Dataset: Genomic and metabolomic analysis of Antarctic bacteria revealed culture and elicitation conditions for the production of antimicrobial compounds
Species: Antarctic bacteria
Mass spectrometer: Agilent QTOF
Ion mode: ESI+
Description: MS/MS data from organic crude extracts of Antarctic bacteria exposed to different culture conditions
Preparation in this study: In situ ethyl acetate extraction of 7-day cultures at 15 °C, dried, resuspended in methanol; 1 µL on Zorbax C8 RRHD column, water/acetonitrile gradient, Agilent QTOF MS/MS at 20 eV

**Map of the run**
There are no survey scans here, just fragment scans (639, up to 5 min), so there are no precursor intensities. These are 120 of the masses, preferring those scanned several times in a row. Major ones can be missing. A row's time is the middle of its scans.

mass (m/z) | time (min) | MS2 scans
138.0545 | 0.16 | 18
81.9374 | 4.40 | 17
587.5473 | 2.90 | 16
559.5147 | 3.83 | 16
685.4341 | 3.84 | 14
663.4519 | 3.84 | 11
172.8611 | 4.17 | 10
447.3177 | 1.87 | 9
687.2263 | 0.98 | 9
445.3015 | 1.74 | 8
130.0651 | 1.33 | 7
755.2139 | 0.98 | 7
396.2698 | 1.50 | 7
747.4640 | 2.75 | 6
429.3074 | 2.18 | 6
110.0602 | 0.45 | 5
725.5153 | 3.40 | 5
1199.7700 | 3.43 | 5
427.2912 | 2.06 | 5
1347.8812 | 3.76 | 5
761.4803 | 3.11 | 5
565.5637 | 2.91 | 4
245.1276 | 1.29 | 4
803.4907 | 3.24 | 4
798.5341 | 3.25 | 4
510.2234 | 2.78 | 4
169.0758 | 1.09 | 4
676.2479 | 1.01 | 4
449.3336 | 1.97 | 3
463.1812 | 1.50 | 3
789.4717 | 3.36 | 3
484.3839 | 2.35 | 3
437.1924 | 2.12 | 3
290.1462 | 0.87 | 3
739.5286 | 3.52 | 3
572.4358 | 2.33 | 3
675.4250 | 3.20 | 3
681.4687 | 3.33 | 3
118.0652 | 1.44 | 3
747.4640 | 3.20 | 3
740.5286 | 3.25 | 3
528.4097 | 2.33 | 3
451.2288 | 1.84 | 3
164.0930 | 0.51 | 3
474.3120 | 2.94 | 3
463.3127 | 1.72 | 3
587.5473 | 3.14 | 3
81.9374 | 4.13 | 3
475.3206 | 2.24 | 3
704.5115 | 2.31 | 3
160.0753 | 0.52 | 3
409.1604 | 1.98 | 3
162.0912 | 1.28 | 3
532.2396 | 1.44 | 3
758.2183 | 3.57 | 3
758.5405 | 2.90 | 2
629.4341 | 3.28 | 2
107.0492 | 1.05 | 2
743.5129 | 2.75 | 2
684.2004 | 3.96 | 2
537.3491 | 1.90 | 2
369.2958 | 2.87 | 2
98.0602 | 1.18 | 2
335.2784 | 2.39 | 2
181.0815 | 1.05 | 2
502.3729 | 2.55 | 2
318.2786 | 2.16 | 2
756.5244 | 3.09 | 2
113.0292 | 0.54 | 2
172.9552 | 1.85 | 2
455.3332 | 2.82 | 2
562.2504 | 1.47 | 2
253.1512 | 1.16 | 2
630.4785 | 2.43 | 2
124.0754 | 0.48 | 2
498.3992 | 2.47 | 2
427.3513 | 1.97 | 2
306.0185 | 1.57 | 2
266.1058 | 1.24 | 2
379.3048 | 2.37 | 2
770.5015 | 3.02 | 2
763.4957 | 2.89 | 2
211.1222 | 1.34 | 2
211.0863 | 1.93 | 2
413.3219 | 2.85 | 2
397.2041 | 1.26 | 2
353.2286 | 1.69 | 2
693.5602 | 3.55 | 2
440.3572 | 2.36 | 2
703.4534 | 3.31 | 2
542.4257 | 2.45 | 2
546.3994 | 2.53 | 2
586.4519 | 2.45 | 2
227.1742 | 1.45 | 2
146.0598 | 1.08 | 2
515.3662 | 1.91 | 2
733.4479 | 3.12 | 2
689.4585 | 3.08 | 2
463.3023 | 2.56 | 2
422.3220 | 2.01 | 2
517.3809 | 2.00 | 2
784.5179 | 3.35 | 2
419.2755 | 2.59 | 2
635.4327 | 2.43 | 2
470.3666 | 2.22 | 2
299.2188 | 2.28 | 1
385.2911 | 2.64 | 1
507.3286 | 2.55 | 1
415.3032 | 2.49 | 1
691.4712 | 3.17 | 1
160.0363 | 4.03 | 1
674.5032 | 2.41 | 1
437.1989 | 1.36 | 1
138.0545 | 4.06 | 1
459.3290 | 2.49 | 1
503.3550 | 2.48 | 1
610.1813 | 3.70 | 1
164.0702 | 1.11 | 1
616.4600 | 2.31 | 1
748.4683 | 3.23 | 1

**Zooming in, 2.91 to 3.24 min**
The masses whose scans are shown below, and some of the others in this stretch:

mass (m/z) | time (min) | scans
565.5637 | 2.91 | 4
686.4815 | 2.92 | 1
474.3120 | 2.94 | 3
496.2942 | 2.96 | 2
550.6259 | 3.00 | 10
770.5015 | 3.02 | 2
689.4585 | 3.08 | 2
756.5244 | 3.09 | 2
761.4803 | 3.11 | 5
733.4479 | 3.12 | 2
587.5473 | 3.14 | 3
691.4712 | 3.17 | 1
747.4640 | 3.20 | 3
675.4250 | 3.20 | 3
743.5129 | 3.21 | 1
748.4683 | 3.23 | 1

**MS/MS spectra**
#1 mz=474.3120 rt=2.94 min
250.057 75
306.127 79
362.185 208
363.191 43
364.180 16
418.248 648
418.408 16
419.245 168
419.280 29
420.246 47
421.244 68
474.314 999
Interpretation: Best ion formula, uncertain: C28H45NO3P+.
Assigned peaks:
- 474.314 C28H45NO3P+ precursor
- 418.248 C24H37NO3P+ (C4H8 lost)
- 362.185 C20H29NO3P+
- 306.127 C16H21NO3P+
Candidates for C28H44NO3P [M+H]+, with the chance of each:
- CC(C)(C)c1ccc(OP(N)(=O)Oc2ccc(C(C)(C)C)cc2C(C)(C)C)c(C(C)(C)C)c1 (in silico), p=13%
- other, p=87%

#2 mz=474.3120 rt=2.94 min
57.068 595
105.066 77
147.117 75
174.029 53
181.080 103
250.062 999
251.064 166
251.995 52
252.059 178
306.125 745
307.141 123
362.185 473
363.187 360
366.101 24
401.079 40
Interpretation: C28H45NO3P+; most likely C28H44NO3P as [M+H]+. No structure assigned. Likely class: Benzene and substituted derivatives.
Assigned peaks:
- 362.185 C20H29NO3P+
- 306.125 C16H21NO3P+
- 250.062 C12H13NO3P+
- 147.117 C11H15+
- 57.068 C4H9+
Candidates for C28H44NO3P [M+H]+, with the chance of each:
- CC(C)(C)c1ccc(OP(N)(=O)Oc2ccc(C(C)(C)C)cc2C(C)(C)C)c(C(C)(C)C)c1 (in silico), p=18%
- other, p=82%

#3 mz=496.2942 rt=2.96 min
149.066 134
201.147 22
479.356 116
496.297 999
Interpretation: Comes out with scan 2, and together they fit one molecule, C28H44NO3P, as [M+H]+ there and [M+Na]+ here. That would make the ion C28H44NNaO3P+.

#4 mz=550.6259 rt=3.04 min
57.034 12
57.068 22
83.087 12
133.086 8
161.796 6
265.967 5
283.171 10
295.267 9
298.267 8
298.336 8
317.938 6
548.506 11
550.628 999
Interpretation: Best ion formula, uncertain: C38H80N+.

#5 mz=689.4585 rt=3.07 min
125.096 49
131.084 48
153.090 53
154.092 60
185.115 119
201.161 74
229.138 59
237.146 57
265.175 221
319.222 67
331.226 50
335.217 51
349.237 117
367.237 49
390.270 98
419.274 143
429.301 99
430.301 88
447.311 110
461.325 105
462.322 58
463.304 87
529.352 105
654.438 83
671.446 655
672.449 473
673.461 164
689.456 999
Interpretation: Candidate ion formulas, none certain: C38H66NaO9+ 0.13. Neutral losses: H2O to 671.446.

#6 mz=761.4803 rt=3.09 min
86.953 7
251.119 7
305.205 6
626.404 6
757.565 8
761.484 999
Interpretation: The ion is C41H70NaO11+. Another ion of the same compound would help confirm this.

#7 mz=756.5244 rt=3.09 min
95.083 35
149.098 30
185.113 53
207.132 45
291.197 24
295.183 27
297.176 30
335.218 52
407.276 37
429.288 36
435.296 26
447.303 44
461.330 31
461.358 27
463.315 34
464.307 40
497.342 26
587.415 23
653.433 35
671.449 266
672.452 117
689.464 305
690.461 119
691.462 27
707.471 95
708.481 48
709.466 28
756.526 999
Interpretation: The ion is C41H74NO11+.
Assigned peaks:
- 756.526 C41H74NO11+ precursor
- 707.471 C40H67O10+
- 690.461 C39H64NO9+
- 689.464 C40H65O9+
- 671.449 C40H63O8+
- 653.433 C40H61O7+
- 587.415 C32H59O9+
- 497.342 C28H49O7+
- 461.358 C29H49O4+
- 335.218 C20H31O4+

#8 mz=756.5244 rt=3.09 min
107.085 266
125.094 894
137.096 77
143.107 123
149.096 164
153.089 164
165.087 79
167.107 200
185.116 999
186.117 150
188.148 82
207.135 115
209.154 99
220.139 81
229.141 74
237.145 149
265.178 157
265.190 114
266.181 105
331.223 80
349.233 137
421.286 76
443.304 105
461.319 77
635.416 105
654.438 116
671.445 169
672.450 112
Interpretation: Best ion formula, uncertain: C41H74NO11+.
Assigned peaks:
- 672.450 C39H62NO8+
- 671.445 C40H63O8+
- 654.438 C39H60NO7+
- 349.233 C21H33O4+
- 331.223 C21H31O3+
- 265.178 C16H25O3+
- 229.141 C12H21O4+
- 209.154 C13H21O2+
- 207.135 C13H19O2+
- 185.116 C10H17O3+
- 167.107 C10H15O2+
- 149.096 C10H13O+
- 143.107 C8H15O2+
- 137.096 C9H13O+
- 125.094 C8H13O+
- 107.085 C8H11+
Candidates for C41H70O11 [M+NH4]+, with the chance of each:
- COC1CC(CC2CCC(C)C(C(C)C(=O)O)O2)OC2(OC(C)(C3CCC(C)(C4OC(C5OC(CO)(OC)C(C)CC5C)CC4C)O3)CC2C)C1C, p=15%
- 29-O-Methylabierixin, COC1CC(CC(O)CCC(C)C=C(C)C(=O)O)OC2(OC(C)(C3CCC(C)(C4OC(C5OC(CO)(OC)C(C)CC5C)CC4C)O3)CC2C)C1C, p=8%
- COC1CC(CCC2CCC(C)C(C(C)C(=O)O)O2)OC2(OC(C)(C3CCC(C)(C4OC(C5OC(O)(CO)C(C)CC5C)CC4C)O3)CC2C)C1C, p=6%
- COCC1CC(CC(O)CCC(C)C=C(C)C(=O)O)OC2(OC(C)(C3CCC(C)(C4OC(C5OC(O)(CO)C(C)CC5C)CC4C)O3)CC2C)C1C, p=3%
- other, p=68%

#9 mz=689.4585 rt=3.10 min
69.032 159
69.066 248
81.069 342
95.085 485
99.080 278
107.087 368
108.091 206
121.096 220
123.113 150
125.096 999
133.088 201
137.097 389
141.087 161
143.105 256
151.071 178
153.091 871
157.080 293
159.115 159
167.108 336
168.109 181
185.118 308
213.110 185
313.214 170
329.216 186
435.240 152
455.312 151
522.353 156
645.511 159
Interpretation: Best ion formula, uncertain: C40H65O9+. This scan alone may not settle the call.
Assigned peaks:
- 455.312 C29H43O4+
- 435.240 C24H35O7+
- 313.214 C21H29O2+
- 213.110 C11H17O4+
- 185.118 C10H17O3+
- 159.115 C12H15+
- 153.091 C9H13O2+
- 143.105 C8H15O2+
- 137.097 C9H13O+
- 125.096 C8H13O+
- 99.080 C6H11O+
- 95.085 C7H11+
- 81.069 C6H9+
- 69.032 C4H5O+

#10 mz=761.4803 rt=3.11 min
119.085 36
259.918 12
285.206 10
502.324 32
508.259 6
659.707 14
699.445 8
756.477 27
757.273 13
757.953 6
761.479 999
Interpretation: Tentatively COC1CC(CCC2CCC(C)C(C(C)C(=O)O)O2)OC2(OC(C)(C3CCC(C)(C4OC(C5OC(O)(CO)C(C)CC5C)CC4C)O3)CC2C)C1C or a related isomer (C41H70O11, [M+Na]+). Another ion of the same compound would help confirm this.
Assigned peaks:
- 761.479 C41H70NaO11+ precursor
- 285.206 C16H29O4+
- 119.085 C9H11+

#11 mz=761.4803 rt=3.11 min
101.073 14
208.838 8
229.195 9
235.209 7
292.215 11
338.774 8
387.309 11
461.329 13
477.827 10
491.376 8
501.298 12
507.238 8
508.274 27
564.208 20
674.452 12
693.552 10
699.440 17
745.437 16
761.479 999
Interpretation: The ion is C41H70NaO11+. Another ion of the same compound would help confirm this.

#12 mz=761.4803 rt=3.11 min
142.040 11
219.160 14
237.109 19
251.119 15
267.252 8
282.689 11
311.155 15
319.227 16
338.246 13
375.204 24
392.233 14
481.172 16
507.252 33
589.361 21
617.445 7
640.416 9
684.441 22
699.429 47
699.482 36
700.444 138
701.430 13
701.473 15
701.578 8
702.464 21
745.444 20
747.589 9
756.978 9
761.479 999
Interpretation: Tentatively COC1CC(CCC2CCC(C)C(C(C)C(=O)O)O2)OC2(OC(C)(C3CCC(C)(C4OC(C5OC(O)(CO)C(C)CC5C)CC4C)O3)CC2C)C1C or a related isomer (C41H70O11, [M+Na]+). Another ion of the same compound would help confirm this.
Assigned peaks:
- 761.479 C41H70NaO11+ precursor
- 745.444 C40H66NaO11+ (CH4 lost)
- 699.482 C40H68NaO8+ (CH2O3 lost)
- 617.445 C37H61O7+
- 589.361 C30H53O11+
- 319.227 C20H31O3+
- 219.160 C11H23O4+

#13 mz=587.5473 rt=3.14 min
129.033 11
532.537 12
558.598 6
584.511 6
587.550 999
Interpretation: The ion is C36H72N2NaO2+. Another ion of the same compound would help confirm this.

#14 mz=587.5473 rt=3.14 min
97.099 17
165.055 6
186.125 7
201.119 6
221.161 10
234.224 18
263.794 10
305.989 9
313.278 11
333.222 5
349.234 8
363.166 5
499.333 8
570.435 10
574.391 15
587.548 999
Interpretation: The ion is C36H72N2NaO2+. Another ion of the same compound would help confirm this.

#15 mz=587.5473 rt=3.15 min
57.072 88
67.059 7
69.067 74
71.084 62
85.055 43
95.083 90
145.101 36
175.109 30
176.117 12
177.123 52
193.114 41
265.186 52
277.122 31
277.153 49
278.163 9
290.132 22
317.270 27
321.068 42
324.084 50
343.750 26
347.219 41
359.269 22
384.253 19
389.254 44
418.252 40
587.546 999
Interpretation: The ion is C36H72N2NaO2+. Another ion of the same compound would help confirm this.

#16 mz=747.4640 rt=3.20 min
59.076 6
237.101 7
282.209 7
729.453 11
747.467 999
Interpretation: The ion is C40H68NaO11+. This scan alone may not settle the call.

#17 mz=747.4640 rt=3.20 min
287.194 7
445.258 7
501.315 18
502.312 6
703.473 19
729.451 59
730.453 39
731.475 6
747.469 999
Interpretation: [M+Na]+ of C40H68O11, probably Nigericin, COC1CC(CC2CCC(C)C(C(C)C(=O)O)O2)OC2(OC(C)(C3CCC(C)(C4OC(C5OC(O)(CO)C(C)CC5C)CC4C)O3)CC2C)C1C.
Assigned peaks:
- 747.469 C40H68NaO11+ precursor
- 729.451 C40H66NaO10+ (H2O lost)
- 703.473 C39H68NaO9+ (CO2 lost)
Candidates for C40H68O11 [M+Na]+, with the chance of each:
- Nigericin, COC1CC(CC2CCC(C)C(C(C)C(=O)O)O2)OC2(OC(C)(C3CCC(C)(C4OC(C5OC(O)(CO)C(C)CC5C)CC4C)O3)CC2C)C1C, p=70%
- CC1CC(C)C(O)(CO)OC1C1CC(C)C(C2(C)CCC(C3(C)CC(C)C4(OC(CC5CCC(C)C(C(C)C(=O)O)O5)CC(CO)C4C)O3)O2)O1, p=3%
- other, p=27%

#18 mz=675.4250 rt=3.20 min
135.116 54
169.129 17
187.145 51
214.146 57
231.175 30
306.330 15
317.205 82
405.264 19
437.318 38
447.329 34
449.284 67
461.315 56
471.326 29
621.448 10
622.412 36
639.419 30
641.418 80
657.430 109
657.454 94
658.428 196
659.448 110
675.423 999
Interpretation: Best ion formula, uncertain: C40H60NaO7+. This scan alone may not settle the call.

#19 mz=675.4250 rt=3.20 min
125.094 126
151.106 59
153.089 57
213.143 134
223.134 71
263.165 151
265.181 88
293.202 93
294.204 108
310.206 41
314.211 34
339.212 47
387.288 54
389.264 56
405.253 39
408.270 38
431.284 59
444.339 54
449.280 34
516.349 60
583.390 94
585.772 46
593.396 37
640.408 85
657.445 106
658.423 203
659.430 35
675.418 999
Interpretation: Best ion formula, uncertain: C40H60NaO7+. This scan alone may not settle the call.
Assigned peaks:
- 675.418 C40H60NaO7+ precursor
- 583.390 C34H56NaO6+ (C6H4O lost)
- 265.181 C16H25O3+
- 263.165 C16H23O3+
- 223.134 C13H19O3+

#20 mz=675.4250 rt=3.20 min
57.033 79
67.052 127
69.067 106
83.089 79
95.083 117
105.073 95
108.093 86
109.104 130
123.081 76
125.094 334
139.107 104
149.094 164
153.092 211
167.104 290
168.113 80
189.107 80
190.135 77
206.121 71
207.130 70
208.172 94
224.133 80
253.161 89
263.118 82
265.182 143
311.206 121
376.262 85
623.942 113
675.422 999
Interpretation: Best ion formula, uncertain: C40H60NaO7+. This scan alone may not settle the call.

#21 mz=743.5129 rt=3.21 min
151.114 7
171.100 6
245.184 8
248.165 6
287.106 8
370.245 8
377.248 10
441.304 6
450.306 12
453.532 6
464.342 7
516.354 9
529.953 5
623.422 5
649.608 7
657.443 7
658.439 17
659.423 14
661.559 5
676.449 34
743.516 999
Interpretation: Best ion formula, uncertain: C40H72NO11+. What was isolated is the M+1 isotope of that ion.

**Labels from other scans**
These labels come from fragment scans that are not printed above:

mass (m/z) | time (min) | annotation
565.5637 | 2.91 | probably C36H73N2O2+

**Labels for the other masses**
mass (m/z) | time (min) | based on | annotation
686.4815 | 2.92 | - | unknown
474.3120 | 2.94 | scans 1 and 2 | probably C28H44NO3P [M+H]+
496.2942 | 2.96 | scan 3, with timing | probably [M+Na]+ of the molecule that gives 474.3120 (C28H44NO3P)
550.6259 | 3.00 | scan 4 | tentatively C38H80N+
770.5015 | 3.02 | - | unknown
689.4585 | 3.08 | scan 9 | tentatively C40H65O9+
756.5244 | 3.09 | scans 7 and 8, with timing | probably [M+NH4]+ of the molecule that gives 761.4803 (C41H70O11)
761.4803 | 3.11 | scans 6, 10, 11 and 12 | tentatively COC1CC(CCC2CCC(C)C(C(C)C(=O)O)O2)OC2(OC(C)(C3CCC(C)(C4OC(C5OC(O)(CO)C(C)CC5C)CC4C)O3)CC2C)C1C or an isomer, C41H70O11 [M+Na]+
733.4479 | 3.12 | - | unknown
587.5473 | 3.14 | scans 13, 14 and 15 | probably C36H72N2NaO2+
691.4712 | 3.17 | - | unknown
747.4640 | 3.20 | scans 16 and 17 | likely Nigericin, C40H68O11 [M+Na]+
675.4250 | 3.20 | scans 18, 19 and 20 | tentatively C40H60NaO7+
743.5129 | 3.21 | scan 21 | perhaps an isotope peak of C40H72NO11+
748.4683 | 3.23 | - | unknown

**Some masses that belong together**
- At 2.94 min, 2 masses probably come from one molecule, C28H44NO3P: 474.3120 [M+H]+ and 496.2942 [M+Na]+.
- At 3.11 min, 2 masses probably come from one molecule, tentatively COC1CC(CCC2CCC(C)C(C(C)C(=O)O)O2)OC2(OC(C)(C3CCC(C)(C4OC(C5OC(O)(CO)C(C)CC5C)CC4C)O3)CC2C)C1C or an isomer (C41H70O11): 761.4803 [M+Na]+ and 756.5244 [M+NH4]+.